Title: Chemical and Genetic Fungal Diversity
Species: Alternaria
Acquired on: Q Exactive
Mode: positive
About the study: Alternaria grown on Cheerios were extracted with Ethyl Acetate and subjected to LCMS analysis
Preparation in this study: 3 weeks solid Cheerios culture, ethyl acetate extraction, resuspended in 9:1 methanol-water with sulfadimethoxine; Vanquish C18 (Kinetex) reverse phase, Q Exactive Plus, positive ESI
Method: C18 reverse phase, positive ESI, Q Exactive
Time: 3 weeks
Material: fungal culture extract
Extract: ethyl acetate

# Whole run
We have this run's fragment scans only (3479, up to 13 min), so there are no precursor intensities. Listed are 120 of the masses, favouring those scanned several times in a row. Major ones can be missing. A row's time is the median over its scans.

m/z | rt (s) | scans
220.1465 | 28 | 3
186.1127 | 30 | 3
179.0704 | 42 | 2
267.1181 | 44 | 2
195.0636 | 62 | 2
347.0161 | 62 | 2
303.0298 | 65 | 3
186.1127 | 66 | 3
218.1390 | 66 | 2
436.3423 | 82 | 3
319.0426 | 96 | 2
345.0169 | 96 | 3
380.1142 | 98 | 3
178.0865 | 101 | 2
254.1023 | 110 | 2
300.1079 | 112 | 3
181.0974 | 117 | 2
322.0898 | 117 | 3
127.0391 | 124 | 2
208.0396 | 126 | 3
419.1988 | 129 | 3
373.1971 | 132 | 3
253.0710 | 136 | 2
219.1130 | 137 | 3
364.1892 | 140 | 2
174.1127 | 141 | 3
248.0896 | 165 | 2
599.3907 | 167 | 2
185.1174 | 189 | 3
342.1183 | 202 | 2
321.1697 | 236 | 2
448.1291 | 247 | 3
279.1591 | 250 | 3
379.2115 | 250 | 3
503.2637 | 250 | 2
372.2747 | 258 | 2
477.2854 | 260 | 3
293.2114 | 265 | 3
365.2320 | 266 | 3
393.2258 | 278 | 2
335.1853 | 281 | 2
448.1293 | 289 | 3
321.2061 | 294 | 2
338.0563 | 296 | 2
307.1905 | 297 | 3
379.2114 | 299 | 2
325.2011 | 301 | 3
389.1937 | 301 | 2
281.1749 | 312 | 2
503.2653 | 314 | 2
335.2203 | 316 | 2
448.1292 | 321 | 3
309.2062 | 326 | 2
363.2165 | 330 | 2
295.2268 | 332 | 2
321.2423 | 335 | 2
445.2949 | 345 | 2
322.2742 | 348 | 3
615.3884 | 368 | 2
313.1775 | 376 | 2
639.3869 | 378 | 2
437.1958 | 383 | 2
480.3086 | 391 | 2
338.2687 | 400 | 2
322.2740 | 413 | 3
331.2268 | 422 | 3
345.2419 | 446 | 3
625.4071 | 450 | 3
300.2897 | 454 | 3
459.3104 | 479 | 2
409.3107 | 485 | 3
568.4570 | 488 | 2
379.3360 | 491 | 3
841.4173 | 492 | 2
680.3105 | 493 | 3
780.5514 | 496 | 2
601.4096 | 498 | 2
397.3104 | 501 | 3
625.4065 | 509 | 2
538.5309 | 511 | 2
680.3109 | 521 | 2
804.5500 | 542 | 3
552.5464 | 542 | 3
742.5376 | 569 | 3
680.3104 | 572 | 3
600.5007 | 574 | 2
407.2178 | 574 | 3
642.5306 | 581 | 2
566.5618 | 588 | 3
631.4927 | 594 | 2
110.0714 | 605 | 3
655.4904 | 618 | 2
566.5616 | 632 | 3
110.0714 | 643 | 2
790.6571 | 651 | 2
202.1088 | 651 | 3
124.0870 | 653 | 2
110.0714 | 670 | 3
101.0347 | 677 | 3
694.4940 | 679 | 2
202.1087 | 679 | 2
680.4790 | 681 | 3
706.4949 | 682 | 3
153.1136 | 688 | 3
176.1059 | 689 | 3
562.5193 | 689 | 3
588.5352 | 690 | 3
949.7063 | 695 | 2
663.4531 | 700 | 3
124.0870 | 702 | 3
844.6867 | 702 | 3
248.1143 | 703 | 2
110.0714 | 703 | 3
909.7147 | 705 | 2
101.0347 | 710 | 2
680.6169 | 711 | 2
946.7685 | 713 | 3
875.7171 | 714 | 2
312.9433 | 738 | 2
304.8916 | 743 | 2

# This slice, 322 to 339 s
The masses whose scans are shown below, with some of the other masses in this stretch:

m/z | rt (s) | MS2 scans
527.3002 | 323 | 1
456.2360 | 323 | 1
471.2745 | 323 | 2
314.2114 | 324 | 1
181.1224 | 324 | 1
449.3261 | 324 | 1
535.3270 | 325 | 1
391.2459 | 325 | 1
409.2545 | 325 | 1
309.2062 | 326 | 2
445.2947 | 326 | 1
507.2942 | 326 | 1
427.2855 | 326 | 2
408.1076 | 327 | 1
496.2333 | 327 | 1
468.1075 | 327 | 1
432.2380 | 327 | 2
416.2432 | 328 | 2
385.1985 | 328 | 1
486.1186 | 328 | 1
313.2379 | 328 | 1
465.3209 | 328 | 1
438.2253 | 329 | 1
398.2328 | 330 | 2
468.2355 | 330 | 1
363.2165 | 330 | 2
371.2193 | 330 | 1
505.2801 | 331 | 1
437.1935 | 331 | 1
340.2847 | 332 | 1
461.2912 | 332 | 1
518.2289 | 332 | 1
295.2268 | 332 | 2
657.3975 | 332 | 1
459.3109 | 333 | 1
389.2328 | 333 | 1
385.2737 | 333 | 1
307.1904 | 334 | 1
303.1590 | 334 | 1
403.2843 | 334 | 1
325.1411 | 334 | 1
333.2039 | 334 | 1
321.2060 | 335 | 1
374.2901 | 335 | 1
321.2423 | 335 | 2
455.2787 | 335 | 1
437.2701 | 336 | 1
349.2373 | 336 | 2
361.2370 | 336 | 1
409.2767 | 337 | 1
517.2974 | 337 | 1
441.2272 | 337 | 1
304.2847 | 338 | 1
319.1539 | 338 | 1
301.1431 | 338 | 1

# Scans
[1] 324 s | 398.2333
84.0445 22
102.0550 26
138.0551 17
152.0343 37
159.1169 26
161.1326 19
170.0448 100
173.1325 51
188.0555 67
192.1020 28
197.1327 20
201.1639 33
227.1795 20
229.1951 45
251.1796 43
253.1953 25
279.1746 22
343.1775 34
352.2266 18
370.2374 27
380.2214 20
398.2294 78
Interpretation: C24H32NO4+; most likely C24H31NO4 as [M+H]+. No structure assigned.
Peak assignments:
  398.2294 C24H32NO4+ precursor
  380.2214 C24H30NO3+ (loss of H2O)
  370.2374 C23H32NO3+ (loss of CO)
  352.2266 C23H30NO2+ (loss of CH2O2)
  343.1775 C20H25NO4+•
  279.1746 C20H23O+
  253.1953 C19H25+
  251.1796 C19H23+
  229.1951 C17H25+
  227.1795 C17H23+
  201.1639 C15H21+
  197.1327 C15H17+
  192.1020 C11H14NO2+
  173.1325 C13H17+
  170.0448 C7H8NO4+
  161.1326 C12H17+
  159.1169 C12H15+
  152.0343 C7H6NO3+
  138.0551 C7H8NO2+
  102.0550 C4H8NO2+
  84.0445 C4H6NO+
Ranked candidates for C24H31NO4 [M+H]+:
  CC=CC=CC1C=CC2CC(C)C=CC2C1(C)C(O)=C1C(=O)NC(C(C)O)C1=O (in silico), p=0.05
  Altercrasin E, CC=CC1C=C2C=CC3CC(C)CCC3C2(C)C(=O)C12C(=O)NC(C(C)O)C2=O, p=0.05
  none of these, p=0.90

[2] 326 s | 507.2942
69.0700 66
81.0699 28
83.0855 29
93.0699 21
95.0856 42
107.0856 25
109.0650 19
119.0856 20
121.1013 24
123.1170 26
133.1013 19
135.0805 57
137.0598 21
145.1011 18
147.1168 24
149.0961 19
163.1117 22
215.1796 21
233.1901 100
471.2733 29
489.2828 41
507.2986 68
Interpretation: Mass differences fit H2O to 489.2828, 2 H2O to 471.2733. Formula candidates: C28H43O8+, score 0.80. Assuming C28H43O8+: assigned product ions: 471.2733 C28H39O6+, 233.1901 C16H25O+, 215.1796 C16H23+, 163.1117 C11H15O+, 149.0961 C10H13O+, 147.1168 C11H15+, 145.1011 C11H13+, 137.0598 C8H9O2+, 135.0805 C9H11O+, 133.1013 C10H13+, 123.1170 C9H15+, 119.0856 C9H11+, 109.0650 C7H9O+, 107.0856 C8H11+, 95.0856 C7H11+, 93.0699 C7H9+, 83.0855 C6H11+, 81.0699 C6H9+, 69.0700 C5H9+.

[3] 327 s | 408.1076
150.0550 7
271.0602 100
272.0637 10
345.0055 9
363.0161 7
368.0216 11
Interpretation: Formula candidates: C20H20F2NO4S+, score 0.26; C22H18NO7+, score 0.17.

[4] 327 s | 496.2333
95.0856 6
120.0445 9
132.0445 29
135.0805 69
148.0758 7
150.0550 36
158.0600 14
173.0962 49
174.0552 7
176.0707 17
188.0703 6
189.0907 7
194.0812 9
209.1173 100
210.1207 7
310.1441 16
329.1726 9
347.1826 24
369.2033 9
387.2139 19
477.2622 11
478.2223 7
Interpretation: C28H34NO7+; most likely C28H33NO7 as [M+H]+. No structure assigned. Likely class: Benzene and substituted derivatives.
Peak assignments:
  478.2223 C28H32NO6+ (loss of H2O)
  310.1441 C19H20NO3+
  209.1173 C12H17O3+
  194.0812 C10H12NO3+
  189.0907 C12H13O2+
  188.0703 C11H10NO2+
  176.0707 C10H10NO2+
  174.0552 C10H8NO2+
  173.0962 C12H13O+
  158.0600 C10H8NO+
  150.0550 C8H8NO2+
  148.0758 C9H10NO+
  135.0805 C9H11O+
  132.0445 C8H6NO+
  120.0445 C7H6NO+
  95.0856 C7H11+
Ranked candidates for C28H33NO7 [M+H]+:
  CC(C)(c1ccc(OCC(O)CO)cc1)c1ccc(OCC(O)CNc2ccccc2C(=O)O)cc1 (in silico), p=0.22
  none of these, p=0.78

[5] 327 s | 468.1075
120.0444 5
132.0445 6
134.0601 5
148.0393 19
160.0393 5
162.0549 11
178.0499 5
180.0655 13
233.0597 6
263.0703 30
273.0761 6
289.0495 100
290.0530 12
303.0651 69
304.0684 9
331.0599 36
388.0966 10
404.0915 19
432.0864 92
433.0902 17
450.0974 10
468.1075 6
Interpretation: Ion formula C27H18NO7+; adduct and structure open.
Peak assignments:
  468.1075 C27H18NO7+ precursor
  450.0974 C27H16NO6+ (loss of H2O)
  432.0864 C27H14NO5+ (loss of 2 H2O)
  404.0915 C26H14NO4+ (loss of CH2O2 + H2O)
  388.0966 C26H14NO3+ (loss of CH4O4)
  331.0599 C20H11O5+
  303.0651 C19H11O4+
  263.0703 C17H11O3+
  233.0597 C16H9O2+
  178.0499 C9H8NO3+
  162.0549 C9H8NO2+
  160.0393 C9H6NO2+
  148.0393 C8H6NO2+
  134.0601 C8H8NO+
  132.0445 C8H6NO+
  120.0444 C7H6NO+

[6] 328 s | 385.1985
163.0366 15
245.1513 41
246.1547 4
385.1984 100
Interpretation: C21H30NaO5+; most likely C21H30O5 as [M+Na]+. No structure assigned.
Peak assignments:
  385.1984 C21H30NaO5+ precursor
  245.1513 C14H22NaO2+
  163.0366 C7H8NaO3+
Ranked candidates for C21H30O5 [M+Na]+:
  Talarolutin A, CC1CC(=O)C2=C(O1)OC1(C)CCC3C(C)(C)C(O)CC(=O)C3(C)C1C2, p=0.06
  CC1CC(=O)C2=C(O1)OC1(C)CCC3(O)C(C)(C)CCC(=O)C3(C)C1C2, p=0.04
  none of these, p=0.90

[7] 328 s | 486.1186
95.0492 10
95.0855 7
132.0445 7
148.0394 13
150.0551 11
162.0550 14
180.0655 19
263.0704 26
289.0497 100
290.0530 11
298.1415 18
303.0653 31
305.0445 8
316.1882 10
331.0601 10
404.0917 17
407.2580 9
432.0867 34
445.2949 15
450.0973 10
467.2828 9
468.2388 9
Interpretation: Ion formula probably C27H20NO8+.
Peak assignments:
  450.0973 C27H16NO6+ (loss of 2 H2O)
  432.0867 C27H14NO5+ (loss of 3 H2O)
  404.0917 C26H14NO4+
  331.0601 C20H11O5+
  303.0653 C19H11O4+
  263.0704 C17H11O3+
  180.0655 C9H10NO3+
  162.0550 C9H8NO2+
  150.0551 C8H8NO2+
  148.0394 C8H6NO2+
  132.0445 C8H6NO+
  95.0492 C6H7O+

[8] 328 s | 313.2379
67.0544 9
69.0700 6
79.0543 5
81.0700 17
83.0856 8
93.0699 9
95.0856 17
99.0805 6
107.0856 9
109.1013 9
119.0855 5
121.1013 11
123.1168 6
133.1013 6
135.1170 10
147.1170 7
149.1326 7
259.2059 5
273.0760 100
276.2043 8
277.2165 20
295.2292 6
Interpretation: Ion formula C18H33O4+; adduct and structure open. Some main peaks are unassigned, so the spectrum may be mixed.

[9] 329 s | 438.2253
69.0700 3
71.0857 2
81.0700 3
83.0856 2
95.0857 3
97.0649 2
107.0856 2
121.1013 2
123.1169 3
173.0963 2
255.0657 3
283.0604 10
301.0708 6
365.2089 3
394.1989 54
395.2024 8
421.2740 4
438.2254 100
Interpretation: C24H33NNaO5+; most likely C24H33NO5 as [M+Na]+. No structure assigned. A better scan would help confirm this.
Peak assignments:
  438.2254 C24H33NNaO5+ precursor
  394.1989 C22H29NNaO4+ (loss of C2H4O)
  365.2089 C22H30NaO3+ (loss of C2H3NO2)
  255.0657 C15H11O4+
  173.0963 C12H13O+
  123.1169 C9H15+
  107.0856 C8H11+
  97.0649 C6H9O+
  95.0857 C7H11+
  83.0856 C6H11+
  81.0700 C6H9+
  71.0857 C5H11+
  69.0700 C5H9+

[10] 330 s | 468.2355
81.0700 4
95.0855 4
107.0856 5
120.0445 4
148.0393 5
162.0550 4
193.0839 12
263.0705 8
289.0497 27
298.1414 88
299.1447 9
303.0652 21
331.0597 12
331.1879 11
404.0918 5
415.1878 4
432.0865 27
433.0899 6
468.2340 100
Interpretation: Ion formula probably C25H35NNaO6+. This ion alone may not settle the call.
Peak assignments:
  468.2340 C25H35NNaO6+ precursor
  331.1879 C18H28NaO4+
  298.1414 C16H21NNaO3+
  193.0839 C9H14NaO3+
  162.0550 C9H8NO2+
  148.0393 C8H6NO2+
  120.0445 C7H6NO+
  107.0856 C8H11+
  95.0855 C7H11+
  81.0700 C6H9+

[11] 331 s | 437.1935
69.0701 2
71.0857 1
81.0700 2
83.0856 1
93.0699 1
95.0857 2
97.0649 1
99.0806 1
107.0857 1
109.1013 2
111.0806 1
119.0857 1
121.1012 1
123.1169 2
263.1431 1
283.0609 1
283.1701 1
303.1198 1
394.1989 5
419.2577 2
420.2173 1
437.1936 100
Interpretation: Ion formula C24H30NaO6+; adduct and structure open. This ion alone may not settle the call.
Peak assignments:
  437.1936 C24H30NaO6+ precursor
  303.1198 C15H20NaO5+
  283.1701 C19H23O2+
  283.0609 C16H11O5+
  263.1431 C19H19O+
  123.1169 C9H15+
  119.0857 C9H11+
  111.0806 C7H11O+
  109.1013 C8H13+
  107.0857 C8H11+
  99.0806 C6H11O+
  97.0649 C6H9O+
  95.0857 C7H11+
  93.0699 C7H9+
  83.0856 C6H11+
  81.0700 C6H9+
  71.0857 C5H11+
  69.0701 C5H9+

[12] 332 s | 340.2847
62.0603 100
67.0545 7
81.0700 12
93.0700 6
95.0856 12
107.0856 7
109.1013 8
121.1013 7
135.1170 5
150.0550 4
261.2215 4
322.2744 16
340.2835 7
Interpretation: C20H38NO3+; most likely C20H37NO3 as [M+H]+. No structure assigned.
Peak assignments:
  340.2835 C20H38NO3+ precursor
  322.2744 C20H36NO2+ (loss of H2O)
  261.2215 C18H29O+
  135.1170 C10H15+
  109.1013 C8H13+
  107.0856 C8H11+
  95.0856 C7H11+
  93.0700 C7H9+
  81.0700 C6H9+
  67.0545 C5H7+
  62.0603 C2H8NO+

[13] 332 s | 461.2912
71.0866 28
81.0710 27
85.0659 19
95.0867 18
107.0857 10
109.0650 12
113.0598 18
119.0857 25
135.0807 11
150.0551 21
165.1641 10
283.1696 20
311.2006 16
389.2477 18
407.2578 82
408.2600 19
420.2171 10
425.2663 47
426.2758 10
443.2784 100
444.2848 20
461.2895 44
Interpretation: Ion formula C27H41O6+; adduct and structure open. A better scan would help confirm this.
Peak assignments:
  461.2895 C27H41O6+ precursor
  443.2784 C27H39O5+ (loss of H2O)
  426.2758 C27H38O4+•
  407.2578 C27H35O3+ (loss of 3 H2O)
  389.2477 C27H33O2+
  311.2006 C21H27O2+
  283.1696 C19H23O2+
  165.1641 C12H21+
  135.0807 C9H11O+
  119.0857 C9H11+
  113.0598 C6H9O2+
  109.0650 C7H9O+
  107.0857 C8H11+

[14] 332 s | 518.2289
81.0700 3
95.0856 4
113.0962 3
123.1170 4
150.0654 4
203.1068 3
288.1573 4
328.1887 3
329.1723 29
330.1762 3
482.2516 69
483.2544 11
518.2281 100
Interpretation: Mass differences fit HCl to 482.2516. Low-mass fragments fit 123.1170 C9H15+, 95.0856 C7H11+.

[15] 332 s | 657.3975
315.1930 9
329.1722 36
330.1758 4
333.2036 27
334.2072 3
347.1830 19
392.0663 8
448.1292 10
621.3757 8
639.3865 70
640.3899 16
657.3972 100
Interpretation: C36H58NaO9+; most likely C36H58O9 as [M+Na]+. No structure assigned.
Peak assignments:
  657.3972 C36H58NaO9+ precursor
  639.3865 C36H56NaO8+ (loss of H2O)
  347.1830 C18H28NaO5+
  333.2036 C18H30NaO4+
  329.1722 C18H26NaO4+
  315.1930 C18H28NaO3+

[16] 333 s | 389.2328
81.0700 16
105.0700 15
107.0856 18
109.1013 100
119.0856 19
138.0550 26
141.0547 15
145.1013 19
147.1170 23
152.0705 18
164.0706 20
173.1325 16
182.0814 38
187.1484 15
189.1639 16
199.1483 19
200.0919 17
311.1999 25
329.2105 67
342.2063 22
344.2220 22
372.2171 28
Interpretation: C23H33O5+; most likely C23H32O5 as [M+H]+. No structure assigned.
Peak assignments:
  329.2105 C21H29O3+ (loss of C2H4O2)
  311.1999 C21H27O2+ (loss of C2H6O3)
  199.1483 C15H19+
  189.1639 C14H21+
  187.1484 C14H19+
  173.1325 C13H17+
  147.1170 C11H15+
  145.1013 C11H13+
  141.0547 C7H9O3+
  119.0856 C9H11+
  109.1013 C8H13+
  107.0856 C8H11+
  105.0700 C8H9+
  81.0700 C6H9+

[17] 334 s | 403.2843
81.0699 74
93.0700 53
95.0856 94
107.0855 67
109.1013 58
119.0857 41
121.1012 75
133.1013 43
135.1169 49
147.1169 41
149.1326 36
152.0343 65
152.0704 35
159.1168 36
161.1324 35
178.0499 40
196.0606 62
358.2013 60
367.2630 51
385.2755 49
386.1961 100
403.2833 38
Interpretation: Ion formula C25H39O4+; adduct and structure open.
Peak assignments:
  403.2833 C25H39O4+ precursor
  367.2630 C25H35O2+ (loss of 2 H2O)
  161.1324 C12H17+
  159.1168 C12H15+
  149.1326 C11H17+
  147.1169 C11H15+
  135.1169 C10H15+
  133.1013 C10H13+
  119.0857 C9H11+
  109.1013 C8H13+
  107.0855 C8H11+
  95.0856 C7H11+
  93.0700 C7H9+
  81.0699 C6H9+

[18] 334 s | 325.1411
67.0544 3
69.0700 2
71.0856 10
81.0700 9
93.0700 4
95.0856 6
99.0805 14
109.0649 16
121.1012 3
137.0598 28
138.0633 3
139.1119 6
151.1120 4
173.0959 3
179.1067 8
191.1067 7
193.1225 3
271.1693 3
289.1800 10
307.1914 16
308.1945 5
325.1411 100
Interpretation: C18H22NaO4+; most likely C18H22O4 as [M+Na]+. No structure assigned. This ion alone may not settle the call.
Peak assignments:
  325.1411 C18H22NaO4+ precursor
  193.1225 C12H17O2+
  191.1067 C12H15O2+
  179.1067 C11H15O2+
  173.0959 C12H13O+
  151.1120 C10H15O+
  139.1119 C9H15O+
  137.0598 C8H9O2+
  109.0649 C7H9O+
  99.0805 C6H11O+
  95.0856 C7H11+
  93.0700 C7H9+
  81.0700 C6H9+
  71.0856 C5H11+
  69.0700 C5H9+
  67.0544 C5H7+

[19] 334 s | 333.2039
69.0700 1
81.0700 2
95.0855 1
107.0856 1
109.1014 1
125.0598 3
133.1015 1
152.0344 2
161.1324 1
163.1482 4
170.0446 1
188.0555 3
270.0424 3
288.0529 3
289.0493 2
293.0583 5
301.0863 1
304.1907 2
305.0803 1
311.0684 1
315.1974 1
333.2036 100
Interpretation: Ion formula C18H30NaO4+; adduct and structure open. This ion alone may not settle the call.

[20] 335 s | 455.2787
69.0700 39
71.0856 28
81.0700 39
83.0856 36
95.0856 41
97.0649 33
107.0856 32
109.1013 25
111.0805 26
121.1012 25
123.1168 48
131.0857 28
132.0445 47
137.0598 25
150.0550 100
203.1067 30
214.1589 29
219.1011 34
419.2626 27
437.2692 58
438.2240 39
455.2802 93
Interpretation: Ion formula C28H39O5+; adduct and structure open. A better scan would help confirm this.
Peak assignments:
  455.2802 C28H39O5+ precursor
  437.2692 C28H37O4+ (loss of H2O)
  219.1011 C13H15O3+
  203.1067 C13H15O2+
  137.0598 C8H9O2+
  131.0857 C10H11+
  123.1168 C9H15+
  111.0805 C7H11O+
  109.1013 C8H13+
  107.0856 C8H11+
  97.0649 C6H9O+
  95.0856 C7H11+
  83.0856 C6H11+
  81.0700 C6H9+
  71.0856 C5H11+
  69.0700 C5H9+

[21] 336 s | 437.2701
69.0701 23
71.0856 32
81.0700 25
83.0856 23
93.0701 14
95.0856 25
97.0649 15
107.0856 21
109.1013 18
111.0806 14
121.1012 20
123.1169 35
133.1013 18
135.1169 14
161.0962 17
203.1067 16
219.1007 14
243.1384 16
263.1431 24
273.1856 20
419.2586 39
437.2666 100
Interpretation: Ion formula probably C28H37O4+. Possibly formed in the source.
Peak assignments:
  437.2666 C28H37O4+ precursor
  419.2586 C28H35O3+ (loss of H2O)
  273.1856 C18H25O2+
  263.1431 C19H19O+
  243.1384 C16H19O2+
  219.1007 C13H15O3+
  203.1067 C13H15O2+
  161.0962 C11H13O+
  135.1169 C10H15+
  133.1013 C10H13+
  123.1169 C9H15+
  111.0806 C7H11O+
  109.1013 C8H13+
  107.0856 C8H11+
  97.0649 C6H9O+
  95.0856 C7H11+
  93.0701 C7H9+
  83.0856 C6H11+
  81.0700 C6H9+
  71.0856 C5H11+
  69.0701 C5H9+

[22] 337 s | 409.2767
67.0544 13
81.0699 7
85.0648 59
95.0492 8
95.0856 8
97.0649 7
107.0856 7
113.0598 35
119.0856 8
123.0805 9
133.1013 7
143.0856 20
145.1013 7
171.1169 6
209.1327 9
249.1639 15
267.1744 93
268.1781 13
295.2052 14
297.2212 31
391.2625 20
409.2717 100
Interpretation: Low-mass fragments fit 171.1169 C13H15+, 145.1013 C11H13+, 143.0856 C11H11+, 133.1013 C10H13+, 123.0805 C8H11O+, 119.0856 C9H11+, 113.0598 C6H9O2+, 107.0856 C8H11+, 97.0649 C6H9O+, 95.0856 C7H11+, 95.0492 C6H7O+, 85.0648 C5H9O+, 81.0699 C6H9+, 67.0544 C5H7+. Formula candidates: C24H41O3S+, score 0.12.

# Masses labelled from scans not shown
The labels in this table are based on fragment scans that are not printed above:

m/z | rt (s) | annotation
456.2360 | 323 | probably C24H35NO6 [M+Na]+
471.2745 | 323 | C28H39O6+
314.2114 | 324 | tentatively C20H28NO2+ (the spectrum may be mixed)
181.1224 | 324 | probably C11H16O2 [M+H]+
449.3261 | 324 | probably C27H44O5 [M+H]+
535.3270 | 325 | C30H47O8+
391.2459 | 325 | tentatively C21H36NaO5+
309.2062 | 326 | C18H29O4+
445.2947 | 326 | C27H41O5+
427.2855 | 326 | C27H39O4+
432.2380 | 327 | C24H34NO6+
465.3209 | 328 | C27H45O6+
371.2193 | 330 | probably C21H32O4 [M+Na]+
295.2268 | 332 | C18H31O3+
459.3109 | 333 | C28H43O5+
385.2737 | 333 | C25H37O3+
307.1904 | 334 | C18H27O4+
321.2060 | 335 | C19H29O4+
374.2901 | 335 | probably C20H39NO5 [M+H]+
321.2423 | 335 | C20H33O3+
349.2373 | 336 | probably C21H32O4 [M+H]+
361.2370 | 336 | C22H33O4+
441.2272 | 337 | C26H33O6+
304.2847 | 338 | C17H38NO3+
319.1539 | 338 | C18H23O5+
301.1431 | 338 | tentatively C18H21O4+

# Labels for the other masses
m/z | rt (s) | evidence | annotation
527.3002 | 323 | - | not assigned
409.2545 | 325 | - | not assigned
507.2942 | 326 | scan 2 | not assigned
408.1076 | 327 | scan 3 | not assigned
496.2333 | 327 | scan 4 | probably C28H33NO7 [M+H]+
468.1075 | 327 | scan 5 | C27H18NO7+
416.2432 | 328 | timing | probably [M+H]+ of the molecule that gives 438.2253 (C24H33NO5)
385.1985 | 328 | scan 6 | probably C21H30O5 [M+Na]+
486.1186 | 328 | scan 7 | tentatively C27H20NO8+
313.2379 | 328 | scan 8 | probably C18H33O4+ (the spectrum may be mixed)
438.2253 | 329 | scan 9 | probably C24H33NO5 [M+Na]+
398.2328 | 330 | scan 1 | probably C24H31NO4 [M+H]+
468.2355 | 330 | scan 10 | tentatively C25H35NNaO6+
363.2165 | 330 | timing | probably [M+H]+ of the molecule that gives 385.1985 (C21H30O5)
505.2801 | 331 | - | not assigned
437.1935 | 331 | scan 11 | probably C24H30NaO6+
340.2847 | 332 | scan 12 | probably C20H37NO3 [M+H]+
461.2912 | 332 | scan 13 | probably C27H41O6+
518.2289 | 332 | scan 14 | not assigned
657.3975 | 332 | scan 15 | probably C36H58O9 [M+Na]+
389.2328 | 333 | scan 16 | probably C23H32O5 [M+H]+
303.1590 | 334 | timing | probably [M+H]+ of the molecule that gives 325.1411 (C18H22O4)
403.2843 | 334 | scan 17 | C25H39O4+
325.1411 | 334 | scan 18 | probably C18H22O4 [M+Na]+
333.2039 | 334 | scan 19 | probably C18H30NaO4+
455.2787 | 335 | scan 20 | probably C28H39O5+
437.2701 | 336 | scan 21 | tentatively C28H37O4+
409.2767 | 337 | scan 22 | not assigned
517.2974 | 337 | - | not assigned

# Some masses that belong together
- At 328 s, 2 masses probably come from one molecule, C21H30O5: 385.1985 [M+Na]+ and 363.2165 [M+H]+.
- At 329 s, 2 masses probably come from one molecule, C24H33NO5: 438.2253 [M+Na]+ and 416.2432 [M+H]+.
- At 334 s, 2 masses probably come from one molecule, C18H22O4: 325.1411 [M+Na]+ and 303.1590 [M+H]+.